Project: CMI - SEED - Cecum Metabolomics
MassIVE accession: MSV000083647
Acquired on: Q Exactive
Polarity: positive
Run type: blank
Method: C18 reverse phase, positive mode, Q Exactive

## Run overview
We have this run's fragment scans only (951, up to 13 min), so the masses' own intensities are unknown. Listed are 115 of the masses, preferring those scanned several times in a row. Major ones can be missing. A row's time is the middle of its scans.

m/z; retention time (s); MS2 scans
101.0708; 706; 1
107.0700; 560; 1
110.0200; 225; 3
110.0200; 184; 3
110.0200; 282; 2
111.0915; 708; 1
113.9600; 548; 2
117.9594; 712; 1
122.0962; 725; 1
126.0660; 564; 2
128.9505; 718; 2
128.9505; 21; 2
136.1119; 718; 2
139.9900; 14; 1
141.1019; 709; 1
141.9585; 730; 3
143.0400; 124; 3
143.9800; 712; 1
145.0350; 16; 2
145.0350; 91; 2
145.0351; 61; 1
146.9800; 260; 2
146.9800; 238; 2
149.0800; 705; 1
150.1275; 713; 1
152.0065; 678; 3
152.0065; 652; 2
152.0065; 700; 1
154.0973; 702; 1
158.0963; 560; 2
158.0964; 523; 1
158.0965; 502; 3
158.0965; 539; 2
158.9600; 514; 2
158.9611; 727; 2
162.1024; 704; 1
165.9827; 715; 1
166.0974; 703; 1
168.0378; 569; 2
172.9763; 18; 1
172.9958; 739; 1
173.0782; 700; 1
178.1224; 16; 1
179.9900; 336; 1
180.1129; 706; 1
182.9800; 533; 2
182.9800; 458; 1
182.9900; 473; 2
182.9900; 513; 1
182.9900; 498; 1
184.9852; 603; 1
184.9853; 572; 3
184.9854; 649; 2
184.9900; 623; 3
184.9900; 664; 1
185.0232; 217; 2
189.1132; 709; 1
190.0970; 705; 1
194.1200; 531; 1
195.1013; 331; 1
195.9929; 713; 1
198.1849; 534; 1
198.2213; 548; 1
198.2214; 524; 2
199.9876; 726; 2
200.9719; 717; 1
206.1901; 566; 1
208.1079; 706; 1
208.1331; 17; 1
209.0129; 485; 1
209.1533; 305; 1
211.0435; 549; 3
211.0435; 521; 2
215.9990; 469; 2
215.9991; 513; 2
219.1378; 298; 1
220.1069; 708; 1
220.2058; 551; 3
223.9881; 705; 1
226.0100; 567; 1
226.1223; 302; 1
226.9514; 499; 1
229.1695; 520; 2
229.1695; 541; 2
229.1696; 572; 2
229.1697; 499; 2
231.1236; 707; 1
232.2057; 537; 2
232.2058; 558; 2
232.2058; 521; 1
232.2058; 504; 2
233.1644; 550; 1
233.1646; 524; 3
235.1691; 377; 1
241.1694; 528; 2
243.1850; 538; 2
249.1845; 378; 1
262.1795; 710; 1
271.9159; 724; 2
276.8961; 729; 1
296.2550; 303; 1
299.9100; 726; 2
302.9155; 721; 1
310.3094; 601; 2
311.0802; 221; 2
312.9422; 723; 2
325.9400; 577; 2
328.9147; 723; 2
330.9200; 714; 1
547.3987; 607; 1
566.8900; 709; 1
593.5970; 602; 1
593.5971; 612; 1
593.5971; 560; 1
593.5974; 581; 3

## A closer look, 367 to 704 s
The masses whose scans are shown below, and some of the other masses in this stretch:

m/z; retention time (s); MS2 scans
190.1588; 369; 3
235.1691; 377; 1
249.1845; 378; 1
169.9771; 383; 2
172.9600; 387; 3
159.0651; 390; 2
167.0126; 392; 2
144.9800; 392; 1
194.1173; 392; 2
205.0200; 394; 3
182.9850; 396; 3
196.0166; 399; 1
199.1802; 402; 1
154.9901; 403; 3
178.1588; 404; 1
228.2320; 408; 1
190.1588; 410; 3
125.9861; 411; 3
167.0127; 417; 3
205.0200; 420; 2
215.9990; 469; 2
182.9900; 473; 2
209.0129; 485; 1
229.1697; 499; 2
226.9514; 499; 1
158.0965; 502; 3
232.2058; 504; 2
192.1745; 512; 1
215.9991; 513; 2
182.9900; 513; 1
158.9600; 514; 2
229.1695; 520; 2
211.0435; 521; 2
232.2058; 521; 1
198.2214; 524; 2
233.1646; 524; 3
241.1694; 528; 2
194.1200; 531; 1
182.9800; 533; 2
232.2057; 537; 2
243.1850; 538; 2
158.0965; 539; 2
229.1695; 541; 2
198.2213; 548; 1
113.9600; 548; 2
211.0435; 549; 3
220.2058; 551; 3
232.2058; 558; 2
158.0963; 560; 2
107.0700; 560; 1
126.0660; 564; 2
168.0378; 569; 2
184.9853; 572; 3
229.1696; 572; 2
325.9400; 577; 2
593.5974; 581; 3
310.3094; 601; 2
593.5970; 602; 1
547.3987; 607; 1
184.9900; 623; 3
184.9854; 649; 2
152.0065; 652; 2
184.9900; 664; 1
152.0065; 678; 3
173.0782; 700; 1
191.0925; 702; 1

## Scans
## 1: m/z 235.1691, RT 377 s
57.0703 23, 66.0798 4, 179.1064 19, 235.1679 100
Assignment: [M+H]+ of C15H22O2; a weak lead is 3,5-Ditert-butyl-4-hydroxybenzaldehyde, CC(C)(C)c1cc(C=O)cc(C(C)(C)C)c1O or something close to it.
Possible structures for C15H22O2 [M+H]+ (probability):
- 3,5-Ditert-butyl-4-hydroxybenzaldehyde, CC(C)(C)c1cc(C=O)cc(C(C)(C)C)c1O: 49%
- 3,5-Di-tert-butylsalicylaldehyde, CC(C)(C)c1cc(C=O)c(O)c(C(C)(C)C)c1: 15%
- 2,4-ditert-butyl-3-hydroxybenzaldehyde, CC(C)(C)c1ccc(C=O)c(C(C)(C)C)c1O: 3%
- not listed: 33%
Fragment ions:
- 57.0703 = C4H9+ (C11H14O2 lost)
- 179.1064 = C11H15O2+ (C4H8 lost)
- 235.1679 = precursor

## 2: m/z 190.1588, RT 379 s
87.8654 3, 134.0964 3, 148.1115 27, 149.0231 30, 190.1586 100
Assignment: The ion is C13H20N+.

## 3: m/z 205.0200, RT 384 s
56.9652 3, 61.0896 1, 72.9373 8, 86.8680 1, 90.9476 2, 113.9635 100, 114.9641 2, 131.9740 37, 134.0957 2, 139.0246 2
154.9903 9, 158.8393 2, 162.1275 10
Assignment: Likely inorganic or metal-containing ion.

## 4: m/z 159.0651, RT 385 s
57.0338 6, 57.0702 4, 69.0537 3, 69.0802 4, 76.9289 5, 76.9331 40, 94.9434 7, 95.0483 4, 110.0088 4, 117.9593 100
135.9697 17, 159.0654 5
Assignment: Likely inorganic or metal-containing ion.

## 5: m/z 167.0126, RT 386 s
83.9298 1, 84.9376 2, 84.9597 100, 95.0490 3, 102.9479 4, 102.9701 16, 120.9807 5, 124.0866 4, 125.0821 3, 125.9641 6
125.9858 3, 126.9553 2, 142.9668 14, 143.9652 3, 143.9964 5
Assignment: Likely inorganic or metal-containing ion.

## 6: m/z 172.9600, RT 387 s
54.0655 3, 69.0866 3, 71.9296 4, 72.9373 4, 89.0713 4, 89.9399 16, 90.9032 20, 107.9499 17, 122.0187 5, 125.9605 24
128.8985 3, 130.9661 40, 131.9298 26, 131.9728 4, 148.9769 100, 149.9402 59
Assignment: Likely inorganic or metal-containing ion.

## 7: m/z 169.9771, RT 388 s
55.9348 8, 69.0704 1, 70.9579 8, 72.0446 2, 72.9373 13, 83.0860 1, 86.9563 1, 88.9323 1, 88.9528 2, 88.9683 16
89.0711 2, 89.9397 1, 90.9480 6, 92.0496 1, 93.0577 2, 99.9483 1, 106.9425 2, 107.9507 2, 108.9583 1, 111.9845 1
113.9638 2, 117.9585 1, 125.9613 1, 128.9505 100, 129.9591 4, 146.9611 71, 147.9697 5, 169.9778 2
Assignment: Likely inorganic or metal-containing ion.

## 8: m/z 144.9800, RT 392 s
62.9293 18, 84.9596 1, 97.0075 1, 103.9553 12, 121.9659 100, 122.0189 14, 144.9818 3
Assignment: Likely inorganic or metal-containing ion.

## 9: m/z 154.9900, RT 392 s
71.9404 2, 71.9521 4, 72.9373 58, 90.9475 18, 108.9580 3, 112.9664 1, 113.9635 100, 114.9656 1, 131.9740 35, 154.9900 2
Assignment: Likely inorganic or metal-containing ion.

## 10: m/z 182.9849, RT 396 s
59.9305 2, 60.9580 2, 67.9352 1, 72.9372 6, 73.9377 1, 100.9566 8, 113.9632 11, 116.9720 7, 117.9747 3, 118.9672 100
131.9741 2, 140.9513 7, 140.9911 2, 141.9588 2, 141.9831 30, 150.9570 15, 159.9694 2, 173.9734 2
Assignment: Likely inorganic or metal-containing ion.

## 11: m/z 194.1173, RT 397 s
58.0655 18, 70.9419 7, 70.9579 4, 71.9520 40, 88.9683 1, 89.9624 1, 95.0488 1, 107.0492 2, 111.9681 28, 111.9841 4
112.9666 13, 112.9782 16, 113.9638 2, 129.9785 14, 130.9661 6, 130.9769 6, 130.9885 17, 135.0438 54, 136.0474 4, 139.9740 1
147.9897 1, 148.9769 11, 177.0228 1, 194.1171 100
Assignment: Ion C11H16NO2+, likely [M]+ of C11H16NO2; structure open.

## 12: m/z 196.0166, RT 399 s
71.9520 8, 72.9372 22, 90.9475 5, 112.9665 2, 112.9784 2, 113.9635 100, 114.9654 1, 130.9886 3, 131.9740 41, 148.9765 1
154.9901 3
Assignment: Likely inorganic or metal-containing ion.

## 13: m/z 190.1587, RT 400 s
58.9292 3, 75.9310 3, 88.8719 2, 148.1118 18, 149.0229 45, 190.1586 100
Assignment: Tentative composition C13H20N+.

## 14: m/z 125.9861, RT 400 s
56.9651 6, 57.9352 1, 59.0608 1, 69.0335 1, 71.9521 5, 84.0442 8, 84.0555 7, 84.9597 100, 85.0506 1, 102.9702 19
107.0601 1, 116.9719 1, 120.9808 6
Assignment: Reads as calcium adduct ion (CaC3H4NO2+).

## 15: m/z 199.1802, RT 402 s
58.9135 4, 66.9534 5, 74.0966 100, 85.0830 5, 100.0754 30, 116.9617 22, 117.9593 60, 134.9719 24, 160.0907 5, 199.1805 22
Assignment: Ion C11H23N2O+, likely [M+H]+ of C11H22N2O; structure open. Likely class: Organic carbonic acids and derivatives.
Possible structures for C11H22N2O [M+H]+ (probability):
- 3-cyclohexyl-1,1-diethylurea, CCN(CC)C(=O)NC1CCCCC1: 49%
- not listed: 51%
Fragment ions:
- 74.0966 = C4H12N+ (C7H11NO lost)
- 100.0754 = C5H10NO+ (C6H13N lost)
- 199.1805 = precursor

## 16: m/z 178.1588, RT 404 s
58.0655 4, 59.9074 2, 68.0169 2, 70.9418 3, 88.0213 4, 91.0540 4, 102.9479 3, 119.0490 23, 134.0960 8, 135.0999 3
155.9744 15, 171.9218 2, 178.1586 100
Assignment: Tentative composition C12H20N+.

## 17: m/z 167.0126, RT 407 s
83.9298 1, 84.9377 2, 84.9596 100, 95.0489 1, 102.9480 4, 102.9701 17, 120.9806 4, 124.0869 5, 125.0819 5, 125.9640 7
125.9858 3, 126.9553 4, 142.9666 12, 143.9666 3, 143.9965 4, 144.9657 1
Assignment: Likely inorganic or metal-containing ion.

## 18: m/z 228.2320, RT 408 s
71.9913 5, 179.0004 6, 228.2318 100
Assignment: The ion is C14H30NO+. This scan alone may not settle the call.

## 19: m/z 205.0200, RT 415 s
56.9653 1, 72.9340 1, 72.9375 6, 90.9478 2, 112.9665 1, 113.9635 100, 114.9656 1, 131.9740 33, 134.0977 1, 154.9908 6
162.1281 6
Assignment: Likely inorganic or metal-containing ion.

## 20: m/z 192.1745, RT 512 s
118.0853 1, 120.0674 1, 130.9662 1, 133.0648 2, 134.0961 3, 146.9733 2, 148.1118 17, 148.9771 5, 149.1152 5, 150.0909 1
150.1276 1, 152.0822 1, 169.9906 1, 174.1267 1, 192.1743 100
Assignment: The ion is C13H22N+.
Fragment ions:
- 134.0961 = C9H12N+ (C4H10 lost)
- 148.1118 = C10H14N+ (C3H8 lost)
- 150.1276 = C10H16N+ (C3H6 lost)
- 192.1743 = precursor

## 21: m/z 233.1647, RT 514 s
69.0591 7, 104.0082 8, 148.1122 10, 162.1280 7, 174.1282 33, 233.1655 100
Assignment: Ion C14H21N2O+, likely [M+H]+ of C14H20N2O; structure open.
Possible structures for C14H20N2O [M+H]+ (probability):
- N-[(4-phenylpiperidin-4-yl)methyl]acetamide, CC(=O)NCC1(c2ccccc2)CCNCC1: 10%
- N-[2-(4-pyrrolidin-1-ylphenyl)ethyl]acetamide, CC(=O)NCCc1ccc(N2CCCC2)cc1: 3%
- not listed: 87%
Fragment ions:
- 148.1122 = C10H14N+ (C4H7NO lost)
- 162.1280 = C11H16N+ (C3H5NO lost)
- 174.1282 = C12H16N+ (C2H5NO lost)
- 233.1655 = precursor

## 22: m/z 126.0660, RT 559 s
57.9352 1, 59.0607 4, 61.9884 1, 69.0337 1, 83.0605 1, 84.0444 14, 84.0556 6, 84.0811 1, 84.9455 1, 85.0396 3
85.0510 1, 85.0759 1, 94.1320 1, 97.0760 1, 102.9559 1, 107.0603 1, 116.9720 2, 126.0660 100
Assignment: Ion C5H8N3O+, likely [M+H]+ of C5H7N3O; structure open.
Possible structures for C5H7N3O [M+H]+ (probability):
- 2-amino-4-hydroxy-6-methylpyrimidine, Cc1cc(O)nc(N)n1: 48%
- not listed: 52%
Fragment ions:
- 59.0607 = C2H7N2+ (C3HNO lost)
- 69.0337 = C4H5O+ (CH3N3 lost)
- 83.0605 = C4H7N2+ (HNCO lost)
- 84.0444 = C4H6NO+ (CH2N2 lost)
- 84.0556 = C3H6N3+ (C2H2O lost)
- 85.0396 = C3H5N2O+ (C2H3N lost)
- 126.0660 = precursor

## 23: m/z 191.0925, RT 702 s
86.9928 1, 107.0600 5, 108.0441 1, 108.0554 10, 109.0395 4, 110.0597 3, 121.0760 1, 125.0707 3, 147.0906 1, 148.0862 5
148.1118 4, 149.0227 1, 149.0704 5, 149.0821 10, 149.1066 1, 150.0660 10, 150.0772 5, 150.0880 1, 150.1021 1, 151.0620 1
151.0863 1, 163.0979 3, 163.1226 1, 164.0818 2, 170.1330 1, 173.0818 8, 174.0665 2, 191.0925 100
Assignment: The ion is C9H11N4O+.
Fragment ions:
- 107.0600 = C6H7N2+ (C3H4N2O lost)
- 108.0441 = C6H6NO+ (C3H5N3 lost)
- 108.0554 = C5H6N3+ (C4H5NO lost)
- 109.0395 = C5H5N2O+ (C4H6N2 lost)
- 121.0760 = C7H9N2+ (C2H2N2O lost)
- 125.0707 = C6H9N2O+ (C3H2N2 lost)
- 148.0862 = C8H10N3+ (HNCO lost)
- 149.0704 = C8H9N2O+ (CH2N2 lost)
- 149.0821 = C7H9N4+ (C2H2O lost)
- 150.0660 = C7H8N3O+ (C2H3N lost)
- 151.0620 = C6H7N4O+ (C3H4 lost)
- 151.0863 = C8H11N2O+ (CN2 lost)
- 163.0979 = C8H11N4+ (CO lost)
- 164.0818 = C8H10N3O+ (HCN lost)
- 173.0818 = C9H9N4+ (H2O lost)
- 174.0665 = C9H8N3O+ (NH3 lost)
- 191.0925 = precursor

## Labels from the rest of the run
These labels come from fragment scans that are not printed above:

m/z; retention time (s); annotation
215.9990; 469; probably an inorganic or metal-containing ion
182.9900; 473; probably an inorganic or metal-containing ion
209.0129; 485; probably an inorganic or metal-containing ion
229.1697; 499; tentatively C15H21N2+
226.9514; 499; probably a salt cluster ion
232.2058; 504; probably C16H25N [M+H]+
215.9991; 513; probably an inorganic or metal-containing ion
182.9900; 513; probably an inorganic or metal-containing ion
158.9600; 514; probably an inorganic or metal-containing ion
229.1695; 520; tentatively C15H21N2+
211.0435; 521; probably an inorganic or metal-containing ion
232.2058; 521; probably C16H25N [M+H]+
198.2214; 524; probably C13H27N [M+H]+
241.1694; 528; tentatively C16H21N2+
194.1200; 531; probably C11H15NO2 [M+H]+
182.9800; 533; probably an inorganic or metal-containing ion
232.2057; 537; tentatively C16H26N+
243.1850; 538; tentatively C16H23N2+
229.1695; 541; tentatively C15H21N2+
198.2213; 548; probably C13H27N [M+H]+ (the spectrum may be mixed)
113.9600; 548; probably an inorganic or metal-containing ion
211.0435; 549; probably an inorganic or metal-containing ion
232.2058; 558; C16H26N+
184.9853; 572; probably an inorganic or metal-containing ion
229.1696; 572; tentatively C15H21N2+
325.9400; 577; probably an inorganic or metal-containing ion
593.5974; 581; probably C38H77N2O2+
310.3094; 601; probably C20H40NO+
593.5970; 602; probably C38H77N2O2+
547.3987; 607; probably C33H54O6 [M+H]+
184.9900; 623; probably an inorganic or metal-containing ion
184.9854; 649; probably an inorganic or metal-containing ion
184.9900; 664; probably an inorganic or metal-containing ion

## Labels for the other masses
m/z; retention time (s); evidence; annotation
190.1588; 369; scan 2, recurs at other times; probably C13H20N+ (perhaps background, or a peak's tail)
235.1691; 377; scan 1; tentatively 3,5-Ditert-butyl-4-hydroxybenzaldehyde or an isomer, C15H22O2 [M+H]+, usually a lab contaminant
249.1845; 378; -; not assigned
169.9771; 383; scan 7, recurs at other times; probably an inorganic or metal-containing ion (perhaps background, or a peak's tail)
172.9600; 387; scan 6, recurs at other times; probably an inorganic or metal-containing ion (perhaps background, or a peak's tail)
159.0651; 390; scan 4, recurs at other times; probably an inorganic or metal-containing ion (perhaps background, or a peak's tail)
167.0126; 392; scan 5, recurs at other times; probably an inorganic or metal-containing ion (perhaps background, or a peak's tail)
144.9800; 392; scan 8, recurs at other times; probably an inorganic or metal-containing ion (perhaps background, or a peak's tail)
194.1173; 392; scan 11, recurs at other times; probably C11H16NO2 [M]+ (perhaps background, or a peak's tail)
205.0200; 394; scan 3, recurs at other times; probably an inorganic or metal-containing ion (perhaps background, or a peak's tail)
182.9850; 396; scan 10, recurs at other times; probably an inorganic or metal-containing ion (perhaps background, or a peak's tail)
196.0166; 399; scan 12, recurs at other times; probably an inorganic or metal-containing ion (perhaps background, or a peak's tail)
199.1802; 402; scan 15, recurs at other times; probably C11H22N2O [M+H]+ (perhaps background, or a peak's tail)
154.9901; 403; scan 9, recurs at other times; probably an inorganic or metal-containing ion (perhaps background, or a peak's tail)
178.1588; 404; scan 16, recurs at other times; tentatively C12H20N+ (perhaps background, or a peak's tail)
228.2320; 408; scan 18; probably C14H30NO+
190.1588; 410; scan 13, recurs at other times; tentatively C13H20N+ (perhaps background, or a peak's tail)
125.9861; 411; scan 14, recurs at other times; probably a calcium adduct ion (perhaps background, or a peak's tail)
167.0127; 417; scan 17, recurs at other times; probably an inorganic or metal-containing ion (perhaps background, or a peak's tail)
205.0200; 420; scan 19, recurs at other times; probably an inorganic or metal-containing ion (perhaps background, or a peak's tail)
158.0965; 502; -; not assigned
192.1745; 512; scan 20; C13H22N+
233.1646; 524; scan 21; probably C14H20N2O [M+H]+
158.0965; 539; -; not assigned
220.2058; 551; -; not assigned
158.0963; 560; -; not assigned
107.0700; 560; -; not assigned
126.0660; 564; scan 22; probably C5H7N3O [M+H]+
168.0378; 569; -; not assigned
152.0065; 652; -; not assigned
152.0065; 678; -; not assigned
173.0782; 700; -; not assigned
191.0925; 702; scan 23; C9H11N4O+